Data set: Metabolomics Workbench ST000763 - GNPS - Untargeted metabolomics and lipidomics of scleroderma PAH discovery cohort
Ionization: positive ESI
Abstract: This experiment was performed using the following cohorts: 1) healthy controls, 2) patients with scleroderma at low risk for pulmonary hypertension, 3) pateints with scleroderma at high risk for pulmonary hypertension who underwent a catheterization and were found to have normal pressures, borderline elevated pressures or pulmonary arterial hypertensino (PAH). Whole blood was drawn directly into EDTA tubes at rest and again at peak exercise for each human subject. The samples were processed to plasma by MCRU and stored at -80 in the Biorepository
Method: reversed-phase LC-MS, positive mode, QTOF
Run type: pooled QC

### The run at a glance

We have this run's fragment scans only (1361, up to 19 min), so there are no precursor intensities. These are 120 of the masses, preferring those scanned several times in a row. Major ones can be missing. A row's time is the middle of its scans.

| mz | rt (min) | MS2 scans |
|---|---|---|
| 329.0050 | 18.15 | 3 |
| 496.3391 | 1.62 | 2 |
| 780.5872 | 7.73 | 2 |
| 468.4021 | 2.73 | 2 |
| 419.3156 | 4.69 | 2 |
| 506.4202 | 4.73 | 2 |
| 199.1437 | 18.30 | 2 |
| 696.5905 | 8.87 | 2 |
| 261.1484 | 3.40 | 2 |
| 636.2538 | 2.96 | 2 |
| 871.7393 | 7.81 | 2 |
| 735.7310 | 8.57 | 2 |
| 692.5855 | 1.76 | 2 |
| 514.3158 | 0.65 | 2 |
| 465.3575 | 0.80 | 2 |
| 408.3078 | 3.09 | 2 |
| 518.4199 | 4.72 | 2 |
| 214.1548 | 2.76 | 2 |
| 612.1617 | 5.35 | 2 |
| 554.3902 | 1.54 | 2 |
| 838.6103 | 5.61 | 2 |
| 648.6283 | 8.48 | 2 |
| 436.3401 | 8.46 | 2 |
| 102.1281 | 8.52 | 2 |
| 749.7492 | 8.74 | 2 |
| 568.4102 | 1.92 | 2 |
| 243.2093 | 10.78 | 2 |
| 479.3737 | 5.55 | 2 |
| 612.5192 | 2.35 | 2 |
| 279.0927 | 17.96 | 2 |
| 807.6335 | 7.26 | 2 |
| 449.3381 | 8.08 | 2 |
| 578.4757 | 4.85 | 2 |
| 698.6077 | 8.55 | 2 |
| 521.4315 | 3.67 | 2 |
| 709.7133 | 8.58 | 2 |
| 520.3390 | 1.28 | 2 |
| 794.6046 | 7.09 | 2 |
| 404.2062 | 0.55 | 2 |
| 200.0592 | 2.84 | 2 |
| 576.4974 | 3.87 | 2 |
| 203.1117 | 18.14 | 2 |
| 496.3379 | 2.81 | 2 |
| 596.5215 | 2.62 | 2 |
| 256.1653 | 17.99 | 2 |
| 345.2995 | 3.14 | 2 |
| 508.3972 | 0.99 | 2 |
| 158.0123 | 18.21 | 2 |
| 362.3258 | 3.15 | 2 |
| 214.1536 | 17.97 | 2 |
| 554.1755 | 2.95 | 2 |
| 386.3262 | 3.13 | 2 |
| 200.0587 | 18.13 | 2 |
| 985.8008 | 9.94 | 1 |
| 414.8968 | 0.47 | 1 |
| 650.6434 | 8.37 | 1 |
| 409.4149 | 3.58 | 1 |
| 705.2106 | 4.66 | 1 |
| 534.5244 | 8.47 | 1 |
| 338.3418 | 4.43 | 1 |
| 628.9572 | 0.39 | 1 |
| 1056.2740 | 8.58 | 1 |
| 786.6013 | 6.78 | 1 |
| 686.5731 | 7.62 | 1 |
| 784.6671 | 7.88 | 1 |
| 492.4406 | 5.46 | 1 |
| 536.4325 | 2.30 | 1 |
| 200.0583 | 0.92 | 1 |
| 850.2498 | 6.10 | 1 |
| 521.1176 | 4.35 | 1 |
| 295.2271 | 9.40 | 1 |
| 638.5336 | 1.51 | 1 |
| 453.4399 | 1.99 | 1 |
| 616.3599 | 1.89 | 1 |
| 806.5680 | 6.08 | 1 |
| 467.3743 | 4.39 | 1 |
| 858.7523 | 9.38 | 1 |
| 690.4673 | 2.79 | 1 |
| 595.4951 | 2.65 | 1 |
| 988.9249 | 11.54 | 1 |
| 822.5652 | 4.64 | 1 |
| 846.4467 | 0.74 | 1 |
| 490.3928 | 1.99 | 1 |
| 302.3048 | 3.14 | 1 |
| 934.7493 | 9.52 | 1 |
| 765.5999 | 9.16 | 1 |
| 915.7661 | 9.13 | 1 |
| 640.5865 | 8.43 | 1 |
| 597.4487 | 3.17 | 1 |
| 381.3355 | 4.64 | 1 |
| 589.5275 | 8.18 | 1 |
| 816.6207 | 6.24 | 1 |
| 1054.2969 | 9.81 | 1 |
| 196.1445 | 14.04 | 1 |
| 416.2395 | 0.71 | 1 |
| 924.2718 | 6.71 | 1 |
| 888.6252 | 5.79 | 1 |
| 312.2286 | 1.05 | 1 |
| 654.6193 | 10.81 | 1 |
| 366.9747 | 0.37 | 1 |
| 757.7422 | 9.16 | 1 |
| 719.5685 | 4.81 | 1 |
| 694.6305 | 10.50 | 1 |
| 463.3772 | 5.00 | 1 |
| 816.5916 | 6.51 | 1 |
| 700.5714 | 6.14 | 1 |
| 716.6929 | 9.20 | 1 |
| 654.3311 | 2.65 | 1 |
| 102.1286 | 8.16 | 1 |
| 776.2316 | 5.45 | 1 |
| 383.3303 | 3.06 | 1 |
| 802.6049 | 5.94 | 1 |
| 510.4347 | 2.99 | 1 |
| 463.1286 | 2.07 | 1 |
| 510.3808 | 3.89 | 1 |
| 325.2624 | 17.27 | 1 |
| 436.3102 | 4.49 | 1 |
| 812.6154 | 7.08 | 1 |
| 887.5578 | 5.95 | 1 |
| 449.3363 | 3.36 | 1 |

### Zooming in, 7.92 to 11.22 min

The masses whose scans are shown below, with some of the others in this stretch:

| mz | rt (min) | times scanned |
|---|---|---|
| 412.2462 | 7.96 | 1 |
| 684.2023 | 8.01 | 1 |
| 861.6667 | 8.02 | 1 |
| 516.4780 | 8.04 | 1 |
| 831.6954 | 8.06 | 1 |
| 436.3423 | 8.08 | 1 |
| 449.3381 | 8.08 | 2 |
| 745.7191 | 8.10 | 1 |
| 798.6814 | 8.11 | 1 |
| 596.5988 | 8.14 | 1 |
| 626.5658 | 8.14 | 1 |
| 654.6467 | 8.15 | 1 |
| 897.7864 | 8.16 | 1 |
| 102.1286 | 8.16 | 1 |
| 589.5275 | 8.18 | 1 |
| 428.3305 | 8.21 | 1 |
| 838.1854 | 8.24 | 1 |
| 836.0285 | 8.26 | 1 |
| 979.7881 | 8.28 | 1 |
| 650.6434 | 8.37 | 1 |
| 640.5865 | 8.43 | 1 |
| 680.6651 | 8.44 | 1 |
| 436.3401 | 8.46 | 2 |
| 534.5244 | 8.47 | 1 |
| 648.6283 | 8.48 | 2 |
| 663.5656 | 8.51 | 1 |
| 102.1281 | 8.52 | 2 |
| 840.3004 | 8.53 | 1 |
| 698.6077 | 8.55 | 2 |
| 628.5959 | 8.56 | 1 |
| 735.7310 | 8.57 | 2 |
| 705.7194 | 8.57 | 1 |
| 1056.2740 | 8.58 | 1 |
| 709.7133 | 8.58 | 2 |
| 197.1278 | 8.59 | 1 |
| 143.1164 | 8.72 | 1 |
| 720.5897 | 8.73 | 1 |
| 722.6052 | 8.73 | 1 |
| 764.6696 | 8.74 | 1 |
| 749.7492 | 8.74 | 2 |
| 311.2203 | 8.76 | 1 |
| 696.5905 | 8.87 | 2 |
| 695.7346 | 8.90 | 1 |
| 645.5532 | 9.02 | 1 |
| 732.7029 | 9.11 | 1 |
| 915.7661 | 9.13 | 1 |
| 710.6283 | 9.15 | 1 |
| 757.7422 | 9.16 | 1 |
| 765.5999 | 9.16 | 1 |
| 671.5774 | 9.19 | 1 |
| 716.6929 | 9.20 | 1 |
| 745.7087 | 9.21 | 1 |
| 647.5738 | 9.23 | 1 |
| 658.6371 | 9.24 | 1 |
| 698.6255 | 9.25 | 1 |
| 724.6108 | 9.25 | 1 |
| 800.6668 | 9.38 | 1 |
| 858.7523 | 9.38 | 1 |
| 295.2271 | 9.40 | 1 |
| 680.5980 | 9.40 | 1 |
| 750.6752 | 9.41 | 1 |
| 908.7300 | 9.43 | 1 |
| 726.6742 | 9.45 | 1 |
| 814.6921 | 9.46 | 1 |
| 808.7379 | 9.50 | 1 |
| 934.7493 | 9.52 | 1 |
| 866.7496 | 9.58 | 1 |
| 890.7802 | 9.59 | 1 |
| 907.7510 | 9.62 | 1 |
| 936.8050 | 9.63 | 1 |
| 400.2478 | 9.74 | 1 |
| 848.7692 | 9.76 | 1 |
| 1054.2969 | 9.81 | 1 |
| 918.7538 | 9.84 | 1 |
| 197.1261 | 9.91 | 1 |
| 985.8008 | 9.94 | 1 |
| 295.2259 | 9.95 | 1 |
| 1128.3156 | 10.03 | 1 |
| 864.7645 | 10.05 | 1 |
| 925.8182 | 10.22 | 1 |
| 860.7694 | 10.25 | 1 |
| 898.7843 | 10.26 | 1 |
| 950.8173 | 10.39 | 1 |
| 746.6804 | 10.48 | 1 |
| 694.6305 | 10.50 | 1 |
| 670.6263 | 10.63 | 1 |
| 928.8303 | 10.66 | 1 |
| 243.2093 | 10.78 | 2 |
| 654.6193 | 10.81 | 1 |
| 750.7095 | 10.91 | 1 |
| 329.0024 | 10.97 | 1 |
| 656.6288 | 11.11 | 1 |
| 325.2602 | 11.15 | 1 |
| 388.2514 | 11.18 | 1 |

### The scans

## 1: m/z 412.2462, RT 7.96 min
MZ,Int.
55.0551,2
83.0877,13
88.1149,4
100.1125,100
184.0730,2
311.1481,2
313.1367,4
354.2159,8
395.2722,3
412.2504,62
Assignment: By mass alone: 100.1125 C6H14N+. Formula candidates: C18H39NO7P+ 0.29. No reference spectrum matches.

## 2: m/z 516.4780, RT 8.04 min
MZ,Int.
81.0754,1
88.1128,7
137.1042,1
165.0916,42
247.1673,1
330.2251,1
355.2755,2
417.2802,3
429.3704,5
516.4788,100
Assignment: Best ion formula, uncertain: C34H62NO2+.
Peaks:
  m/z 88.1128 C5H14N+
  m/z 165.0916 C10H13O2+
  m/z 429.3704 C29H49O2+
  m/z 516.4788 C34H62NO2+ precursor

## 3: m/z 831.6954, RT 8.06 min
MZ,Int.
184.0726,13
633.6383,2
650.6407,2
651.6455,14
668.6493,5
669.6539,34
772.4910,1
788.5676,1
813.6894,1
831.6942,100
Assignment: Tentatively the lipid SM 42:1;O3 (C47H95N2O7P, [M+H]+). A better scan would help confirm this.
Peaks:
  m/z 184.0726 C5H15NO4P+
  m/z 651.6455 C46H83O+
  m/z 831.6942 C47H96N2O7P+ precursor

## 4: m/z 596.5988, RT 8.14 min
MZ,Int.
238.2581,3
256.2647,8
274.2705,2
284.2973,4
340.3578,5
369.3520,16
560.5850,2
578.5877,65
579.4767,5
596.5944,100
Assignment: Probably Cer 38:0;O2, C38H77NO3, as [M+H]+.
Peaks:
  m/z 256.2647 C16H34NO+
  m/z 340.3578 C22H46NO+
  m/z 578.5877 C38H76NO2+
  m/z 596.5944 C38H78NO3+ precursor

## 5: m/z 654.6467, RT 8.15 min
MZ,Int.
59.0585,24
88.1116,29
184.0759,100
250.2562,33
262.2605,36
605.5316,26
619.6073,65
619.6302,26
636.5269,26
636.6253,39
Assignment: Mass differences fit H2O + NH3 to 619.6073. By mass alone: 88.1116 C5H14N+. Formula: undetermined. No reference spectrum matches.

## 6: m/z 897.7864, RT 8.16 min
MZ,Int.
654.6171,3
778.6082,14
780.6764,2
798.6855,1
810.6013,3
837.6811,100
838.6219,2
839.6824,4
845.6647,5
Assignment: Best ion formula, uncertain: C53H105N2O8+. A better scan would help confirm this. Much of the strong signal is not assigned to this ion.

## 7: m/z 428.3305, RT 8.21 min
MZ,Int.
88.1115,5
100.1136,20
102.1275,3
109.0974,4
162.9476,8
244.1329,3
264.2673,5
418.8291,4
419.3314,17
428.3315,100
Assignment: By mass alone: 102.1275 C6H16N+, 88.1115 C5H14N+. Formula: undetermined. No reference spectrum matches.

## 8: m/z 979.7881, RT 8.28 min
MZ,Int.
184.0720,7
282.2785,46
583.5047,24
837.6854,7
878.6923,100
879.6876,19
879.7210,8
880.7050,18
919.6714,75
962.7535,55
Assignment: Best ion formula, uncertain: C57H108N2O8P+. A better scan would help confirm this.
Structure candidates for C57H104NO8P [M+NH4]+, most likely first:
  CCC=CCC=CCC=CCC=CCC=CCCCCCCCCCCCCCCCCCCCC(=O)OCC(O)COP(=O)(O)OCCNC(=O)CCCCCCCCCCCCCCC, p=14%
  CCCCCC=CCC=CCC=CCC=CCC=CCCC(=O)OC(COCCCCCCCCCCCCCC)COP(=O)(O)OCCNC(=O)CCCCCCCCCCCCCCC, p=9%
  CCC=CCC=CCC=CCC=CCC=CCCCC(=O)OC(COCCCCCCCCCCCCCCCC)COP(=O)(O)OCCNC(=O)CCCCCCCCCCCCCCC, p=4%
  CCC=CCC=CCC=CCC=CCCCCC(=O)OC(COCCCCCCCCCCC=CCCCCCC)COP(=O)(O)OCCNC(=O)CCCCCCCCCCCCCCC, p=3%
  none of these, p=70%
Peaks:
  m/z 184.0720 C5H15NO4P+
  m/z 282.2785 C18H36NO+
  m/z 879.6876 C52H96O8P+
  m/z 962.7535 C57H105NO8P+

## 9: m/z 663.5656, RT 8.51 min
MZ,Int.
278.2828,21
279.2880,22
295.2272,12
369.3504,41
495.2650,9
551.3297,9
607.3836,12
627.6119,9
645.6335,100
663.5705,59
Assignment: Best ion formula, uncertain: C45H75O3+. A better scan would help confirm this.

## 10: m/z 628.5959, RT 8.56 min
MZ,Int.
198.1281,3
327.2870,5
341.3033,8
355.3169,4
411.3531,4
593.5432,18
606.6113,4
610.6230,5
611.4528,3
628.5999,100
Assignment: Composition C40H79NNaO2+; not identified further. This ion alone may not settle the call.

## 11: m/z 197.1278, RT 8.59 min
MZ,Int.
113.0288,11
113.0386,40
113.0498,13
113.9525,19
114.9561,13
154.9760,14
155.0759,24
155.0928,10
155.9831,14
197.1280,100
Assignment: Best ion formula, uncertain: C10H17N2O2+. A better scan would help confirm this.

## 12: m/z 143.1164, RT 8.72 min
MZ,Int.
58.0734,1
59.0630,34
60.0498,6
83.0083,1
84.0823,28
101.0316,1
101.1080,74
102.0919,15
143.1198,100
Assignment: By mass alone: 101.1080 C5H13N2+. Formula: undetermined. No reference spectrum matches.

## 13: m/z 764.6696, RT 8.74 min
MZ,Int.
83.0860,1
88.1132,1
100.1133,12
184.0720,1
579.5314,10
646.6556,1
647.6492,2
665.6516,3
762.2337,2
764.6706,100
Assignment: By mass alone: 88.1132 C5H14N+, 83.0860 C6H11+. Formula: undetermined. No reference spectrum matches.

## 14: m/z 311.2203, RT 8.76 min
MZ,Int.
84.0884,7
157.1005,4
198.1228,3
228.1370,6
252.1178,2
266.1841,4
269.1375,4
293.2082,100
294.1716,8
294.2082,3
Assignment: Best ion formula, uncertain: C18H31O4+. A better scan would help confirm this.

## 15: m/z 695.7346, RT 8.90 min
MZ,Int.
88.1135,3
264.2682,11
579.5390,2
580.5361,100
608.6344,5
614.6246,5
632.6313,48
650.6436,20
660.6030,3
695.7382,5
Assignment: Reads as inorganic or metal-containing ion.

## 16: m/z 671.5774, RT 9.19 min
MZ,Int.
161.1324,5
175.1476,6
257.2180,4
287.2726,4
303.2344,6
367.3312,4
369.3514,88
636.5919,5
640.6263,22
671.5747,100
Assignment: Tentatively the lipid CE 20:5 (C47H74O2, [M+H]+). A better scan would help confirm this.
Peaks:
  m/z 161.1324 C12H17+
  m/z 175.1476 C13H19+
  m/z 287.2726 C21H35+
  m/z 369.3514 C27H45+
  m/z 671.5747 C47H75O2+ precursor

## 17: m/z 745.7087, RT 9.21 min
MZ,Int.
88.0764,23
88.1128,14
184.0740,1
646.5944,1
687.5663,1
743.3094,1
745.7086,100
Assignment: By mass alone: 88.1128 C5H14N+, 88.0764 C4H10NO+. Formula: undetermined. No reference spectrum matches.

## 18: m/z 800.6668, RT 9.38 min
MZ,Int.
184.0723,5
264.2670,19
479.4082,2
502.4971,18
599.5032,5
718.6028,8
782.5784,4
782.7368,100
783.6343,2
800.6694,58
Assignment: Best ion formula, uncertain: C50H88NO6+. What was isolated is the M+2 isotope of that ion.

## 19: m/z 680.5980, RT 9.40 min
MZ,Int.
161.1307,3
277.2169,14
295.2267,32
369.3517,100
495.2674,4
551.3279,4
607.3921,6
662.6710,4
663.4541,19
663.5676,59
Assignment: Likely formula C45H74O3 ([M+NH4]+, ion C45H78NO3+). Class: Steroids and steroid derivatives.
Structure candidates for C45H74O3 [M+NH4]+, most likely first:
  CCCCCc1oc(CCCCCCC(=O)OC2CCC3(C)C(=CCC4C3CCC3(C)C(C(C)CCCC(C)C)CCC43)C2)c(C)c1C, p=14%
  CCCc1oc(CCCCCCCCC(=O)OC2CCC3(C)C(=CCC4C3CCC3(C)C(C(C)CCCC(C)C)CCC43)C2)c(C)c1C, p=10%
  none of these, p=76%
Peaks:
  m/z 277.2169 C18H29O2+
  m/z 295.2267 C18H31O3+
  m/z 369.3517 C27H45+
  m/z 663.5676 C45H75O3+

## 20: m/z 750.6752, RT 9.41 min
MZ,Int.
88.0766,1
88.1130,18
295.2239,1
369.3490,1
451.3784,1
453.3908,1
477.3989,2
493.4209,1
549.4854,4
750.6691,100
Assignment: By mass alone: 88.1130 C5H14N+, 88.0766 C4H10NO+. Formula: undetermined. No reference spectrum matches.

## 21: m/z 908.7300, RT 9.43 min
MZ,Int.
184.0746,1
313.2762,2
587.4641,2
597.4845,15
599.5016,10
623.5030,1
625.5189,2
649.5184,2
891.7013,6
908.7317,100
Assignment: Likely formula C57H94O7 ([M+NH4]+, ion C57H98NO7+).
Peaks:
  m/z 313.2762 C22H35N+•
  m/z 587.4641 C37H63O5+
  m/z 597.4845 C39H65O4+
  m/z 599.5016 C39H67O4+
  m/z 623.5030 C41H67O4+
  m/z 625.5189 C41H69O4+
  m/z 649.5184 C43H69O4+
  m/z 891.7013 C57H95O7+
  m/z 908.7317 C57H98NO7+ precursor

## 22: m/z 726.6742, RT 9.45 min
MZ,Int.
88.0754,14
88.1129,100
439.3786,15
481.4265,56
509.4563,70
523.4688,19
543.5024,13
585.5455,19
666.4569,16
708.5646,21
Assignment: By mass alone: 88.1129 C5H14N+, 88.0754 C4H10NO+. Formula: undetermined. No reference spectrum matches.

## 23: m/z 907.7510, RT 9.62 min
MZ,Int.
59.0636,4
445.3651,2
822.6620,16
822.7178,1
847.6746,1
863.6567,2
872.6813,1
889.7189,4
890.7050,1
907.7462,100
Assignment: Best ion formula, uncertain: C57H99N2O6+. This ion alone may not settle the call.
Peaks:
  m/z 822.6620 C52H88NO6+
  m/z 889.7189 C57H95NO6+•
  m/z 907.7462 C57H99N2O6+ precursor

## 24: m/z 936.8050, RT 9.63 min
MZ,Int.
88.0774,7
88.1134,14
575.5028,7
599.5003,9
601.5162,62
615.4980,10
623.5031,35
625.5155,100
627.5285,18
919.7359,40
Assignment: Best ion formula, uncertain: C60H106NO6+.
Peaks:
  m/z 575.5028 C37H67O4+
  m/z 599.5003 C39H67O4+
  m/z 601.5162 C39H69O4+
  m/z 615.4980 C39H67O5+
  m/z 623.5031 C41H67O4+
  m/z 625.5155 C41H69O4+

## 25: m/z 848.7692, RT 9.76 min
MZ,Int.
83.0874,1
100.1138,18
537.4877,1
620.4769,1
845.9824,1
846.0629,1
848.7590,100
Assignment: Composition C53H102NO6+; not identified further.

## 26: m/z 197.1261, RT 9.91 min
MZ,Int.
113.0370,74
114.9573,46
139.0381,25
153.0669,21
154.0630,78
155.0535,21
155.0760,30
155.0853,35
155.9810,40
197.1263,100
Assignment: Formula: undetermined. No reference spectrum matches.

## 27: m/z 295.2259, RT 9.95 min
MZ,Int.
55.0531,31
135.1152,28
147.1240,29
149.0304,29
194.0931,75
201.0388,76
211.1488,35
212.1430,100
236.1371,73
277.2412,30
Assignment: By mass alone: 147.1240 C5H15N4O+, 55.0531 C4H7+. Formula: undetermined. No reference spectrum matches.

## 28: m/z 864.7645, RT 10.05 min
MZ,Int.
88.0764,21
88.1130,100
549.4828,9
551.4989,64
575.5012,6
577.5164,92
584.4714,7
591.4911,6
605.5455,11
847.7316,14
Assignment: By mass alone: 88.1130 C5H14N+, 88.0764 C4H10NO+. Formula: undetermined. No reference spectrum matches.

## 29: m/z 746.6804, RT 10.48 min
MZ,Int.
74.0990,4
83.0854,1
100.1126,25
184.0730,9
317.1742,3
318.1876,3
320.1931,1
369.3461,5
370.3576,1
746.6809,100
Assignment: By mass alone: 100.1126 C6H14N+, 83.0854 C6H11+. Formula: undetermined. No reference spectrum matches.

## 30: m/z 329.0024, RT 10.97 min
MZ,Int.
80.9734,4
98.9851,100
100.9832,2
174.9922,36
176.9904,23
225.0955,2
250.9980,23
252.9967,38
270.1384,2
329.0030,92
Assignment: Formula: undetermined. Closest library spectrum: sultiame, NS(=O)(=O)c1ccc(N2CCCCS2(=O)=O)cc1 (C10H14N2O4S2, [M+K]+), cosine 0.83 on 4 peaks; too weak to name it.

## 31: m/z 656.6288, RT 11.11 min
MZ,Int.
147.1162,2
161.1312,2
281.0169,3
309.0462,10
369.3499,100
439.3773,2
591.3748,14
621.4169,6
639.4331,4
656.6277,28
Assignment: Likely formula C44H78O2 ([M+NH4]+, ion C44H82NO2+).
Peaks:
  m/z 369.3499 C27H45+
  m/z 656.6277 C44H82NO2+ precursor

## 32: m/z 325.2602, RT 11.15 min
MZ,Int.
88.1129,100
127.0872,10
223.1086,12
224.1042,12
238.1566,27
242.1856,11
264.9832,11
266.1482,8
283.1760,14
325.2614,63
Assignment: By mass alone: 127.0872 C6H11N2O+, 88.1129 C5H14N+. Formula candidates: C17H33N4O2+ 0.08. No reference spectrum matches.

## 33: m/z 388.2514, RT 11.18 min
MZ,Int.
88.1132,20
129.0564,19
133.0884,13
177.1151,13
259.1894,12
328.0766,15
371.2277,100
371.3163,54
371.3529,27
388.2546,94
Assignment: Best ion formula, uncertain: C16H38NO9+. This spectrum alone may not be enough to confirm it.
Structure candidates for C16H34O9 [M+NH4]+, most likely first:
  Octaethylene glycol, OCCOCCOCCOCCOCCOCCOCCOCCO, p=29%
  none of these, p=71%
Peaks:
  m/z 177.1151 C11H15NO+•
  m/z 259.1894 C14H27O4+
  m/z 371.2277 C16H35O9+
  m/z 388.2546 C16H38NO9+ precursor

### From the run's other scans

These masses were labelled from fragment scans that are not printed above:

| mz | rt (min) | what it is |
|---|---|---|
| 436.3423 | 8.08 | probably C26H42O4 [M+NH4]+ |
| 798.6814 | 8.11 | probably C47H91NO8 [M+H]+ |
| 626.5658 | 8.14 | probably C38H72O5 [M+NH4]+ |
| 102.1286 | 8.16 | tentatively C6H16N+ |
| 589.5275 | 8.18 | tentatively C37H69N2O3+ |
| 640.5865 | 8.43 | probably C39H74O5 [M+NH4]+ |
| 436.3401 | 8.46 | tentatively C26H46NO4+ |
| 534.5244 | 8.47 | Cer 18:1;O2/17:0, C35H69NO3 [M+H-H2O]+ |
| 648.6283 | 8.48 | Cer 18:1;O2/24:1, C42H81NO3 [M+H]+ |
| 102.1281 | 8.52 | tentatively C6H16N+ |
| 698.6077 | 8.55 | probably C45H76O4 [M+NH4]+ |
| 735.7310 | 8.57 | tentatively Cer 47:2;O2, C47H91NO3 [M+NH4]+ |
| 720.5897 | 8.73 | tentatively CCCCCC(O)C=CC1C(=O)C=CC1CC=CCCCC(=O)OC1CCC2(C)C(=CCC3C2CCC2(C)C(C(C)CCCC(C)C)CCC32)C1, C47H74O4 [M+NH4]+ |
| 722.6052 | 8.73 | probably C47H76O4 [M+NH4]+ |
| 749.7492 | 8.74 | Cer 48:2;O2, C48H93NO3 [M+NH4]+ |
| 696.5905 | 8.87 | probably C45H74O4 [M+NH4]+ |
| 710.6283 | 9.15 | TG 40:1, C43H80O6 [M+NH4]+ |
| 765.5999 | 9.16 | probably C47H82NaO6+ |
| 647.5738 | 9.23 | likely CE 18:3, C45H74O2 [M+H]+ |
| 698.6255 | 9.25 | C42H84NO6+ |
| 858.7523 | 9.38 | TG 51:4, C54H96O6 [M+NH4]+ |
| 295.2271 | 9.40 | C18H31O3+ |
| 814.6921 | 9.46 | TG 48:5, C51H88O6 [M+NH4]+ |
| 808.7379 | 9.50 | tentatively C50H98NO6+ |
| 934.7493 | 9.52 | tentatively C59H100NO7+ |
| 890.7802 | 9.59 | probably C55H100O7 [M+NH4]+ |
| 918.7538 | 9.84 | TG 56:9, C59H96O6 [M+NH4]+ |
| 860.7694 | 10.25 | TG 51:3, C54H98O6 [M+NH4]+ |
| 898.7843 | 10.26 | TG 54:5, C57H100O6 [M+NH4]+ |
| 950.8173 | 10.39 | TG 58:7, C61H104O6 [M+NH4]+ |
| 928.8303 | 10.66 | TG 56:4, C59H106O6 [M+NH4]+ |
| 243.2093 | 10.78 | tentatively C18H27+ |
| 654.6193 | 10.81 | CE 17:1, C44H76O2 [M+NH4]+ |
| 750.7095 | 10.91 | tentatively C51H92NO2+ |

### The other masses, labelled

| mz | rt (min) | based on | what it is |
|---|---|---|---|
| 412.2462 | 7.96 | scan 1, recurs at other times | unknown (perhaps background, or a peak's tail) |
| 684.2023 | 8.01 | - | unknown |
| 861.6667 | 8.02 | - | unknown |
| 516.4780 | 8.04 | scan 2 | tentatively C34H62NO2+ |
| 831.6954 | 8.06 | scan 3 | tentatively SM 42:1;O3, C47H95N2O7P [M+H]+ |
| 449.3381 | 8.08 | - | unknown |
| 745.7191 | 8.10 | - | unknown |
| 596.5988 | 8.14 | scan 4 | likely Cer 38:0;O2, C38H77NO3 [M+H]+ |
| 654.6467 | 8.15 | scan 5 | unknown |
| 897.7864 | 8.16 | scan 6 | tentatively C53H105N2O8+ (the spectrum may be mixed) |
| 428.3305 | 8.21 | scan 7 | unknown |
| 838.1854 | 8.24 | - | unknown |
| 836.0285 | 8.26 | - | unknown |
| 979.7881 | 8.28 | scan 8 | tentatively C57H108N2O8P+ |
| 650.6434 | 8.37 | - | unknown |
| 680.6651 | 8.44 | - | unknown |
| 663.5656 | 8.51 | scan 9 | tentatively C45H75O3+ |
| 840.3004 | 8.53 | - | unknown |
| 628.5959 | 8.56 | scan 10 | probably C40H79NNaO2+ |
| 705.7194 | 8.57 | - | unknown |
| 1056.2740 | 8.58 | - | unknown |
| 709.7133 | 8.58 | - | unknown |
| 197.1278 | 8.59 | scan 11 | tentatively C10H17N2O2+ |
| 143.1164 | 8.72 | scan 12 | unknown |
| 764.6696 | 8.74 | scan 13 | unknown |
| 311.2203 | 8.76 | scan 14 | tentatively C18H31O4+ |
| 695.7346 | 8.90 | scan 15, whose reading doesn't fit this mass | unknown |
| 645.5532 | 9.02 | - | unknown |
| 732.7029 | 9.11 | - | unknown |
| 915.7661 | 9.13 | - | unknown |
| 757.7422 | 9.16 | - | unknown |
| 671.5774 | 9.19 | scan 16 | tentatively CE 20:5, C47H74O2 [M+H]+ |
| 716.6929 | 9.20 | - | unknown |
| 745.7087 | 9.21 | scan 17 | unknown |
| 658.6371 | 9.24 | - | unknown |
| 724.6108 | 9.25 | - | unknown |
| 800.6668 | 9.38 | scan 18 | perhaps an isotope peak of C50H88NO6+ |
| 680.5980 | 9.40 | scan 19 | probably C45H74O3 [M+NH4]+ |
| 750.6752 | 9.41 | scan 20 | unknown |
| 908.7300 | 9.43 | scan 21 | probably C57H94O7 [M+NH4]+ |
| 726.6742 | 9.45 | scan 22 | unknown |
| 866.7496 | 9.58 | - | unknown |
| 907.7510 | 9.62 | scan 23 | tentatively C57H99N2O6+ |
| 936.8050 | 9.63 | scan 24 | tentatively C60H106NO6+ |
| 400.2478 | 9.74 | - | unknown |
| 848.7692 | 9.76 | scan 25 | probably C53H102NO6+ |
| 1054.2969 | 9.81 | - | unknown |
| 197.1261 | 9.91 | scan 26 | unknown |
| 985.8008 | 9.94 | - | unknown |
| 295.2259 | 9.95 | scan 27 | unknown |
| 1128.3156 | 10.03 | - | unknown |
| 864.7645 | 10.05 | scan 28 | unknown |
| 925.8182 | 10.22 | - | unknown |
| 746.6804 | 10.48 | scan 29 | unknown |
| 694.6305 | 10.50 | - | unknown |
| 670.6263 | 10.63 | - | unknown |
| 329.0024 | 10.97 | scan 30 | unknown |
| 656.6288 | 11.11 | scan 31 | probably C44H78O2 [M+NH4]+ |
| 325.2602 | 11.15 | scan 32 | unknown |
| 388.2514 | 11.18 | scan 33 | tentatively C16H38NO9+ |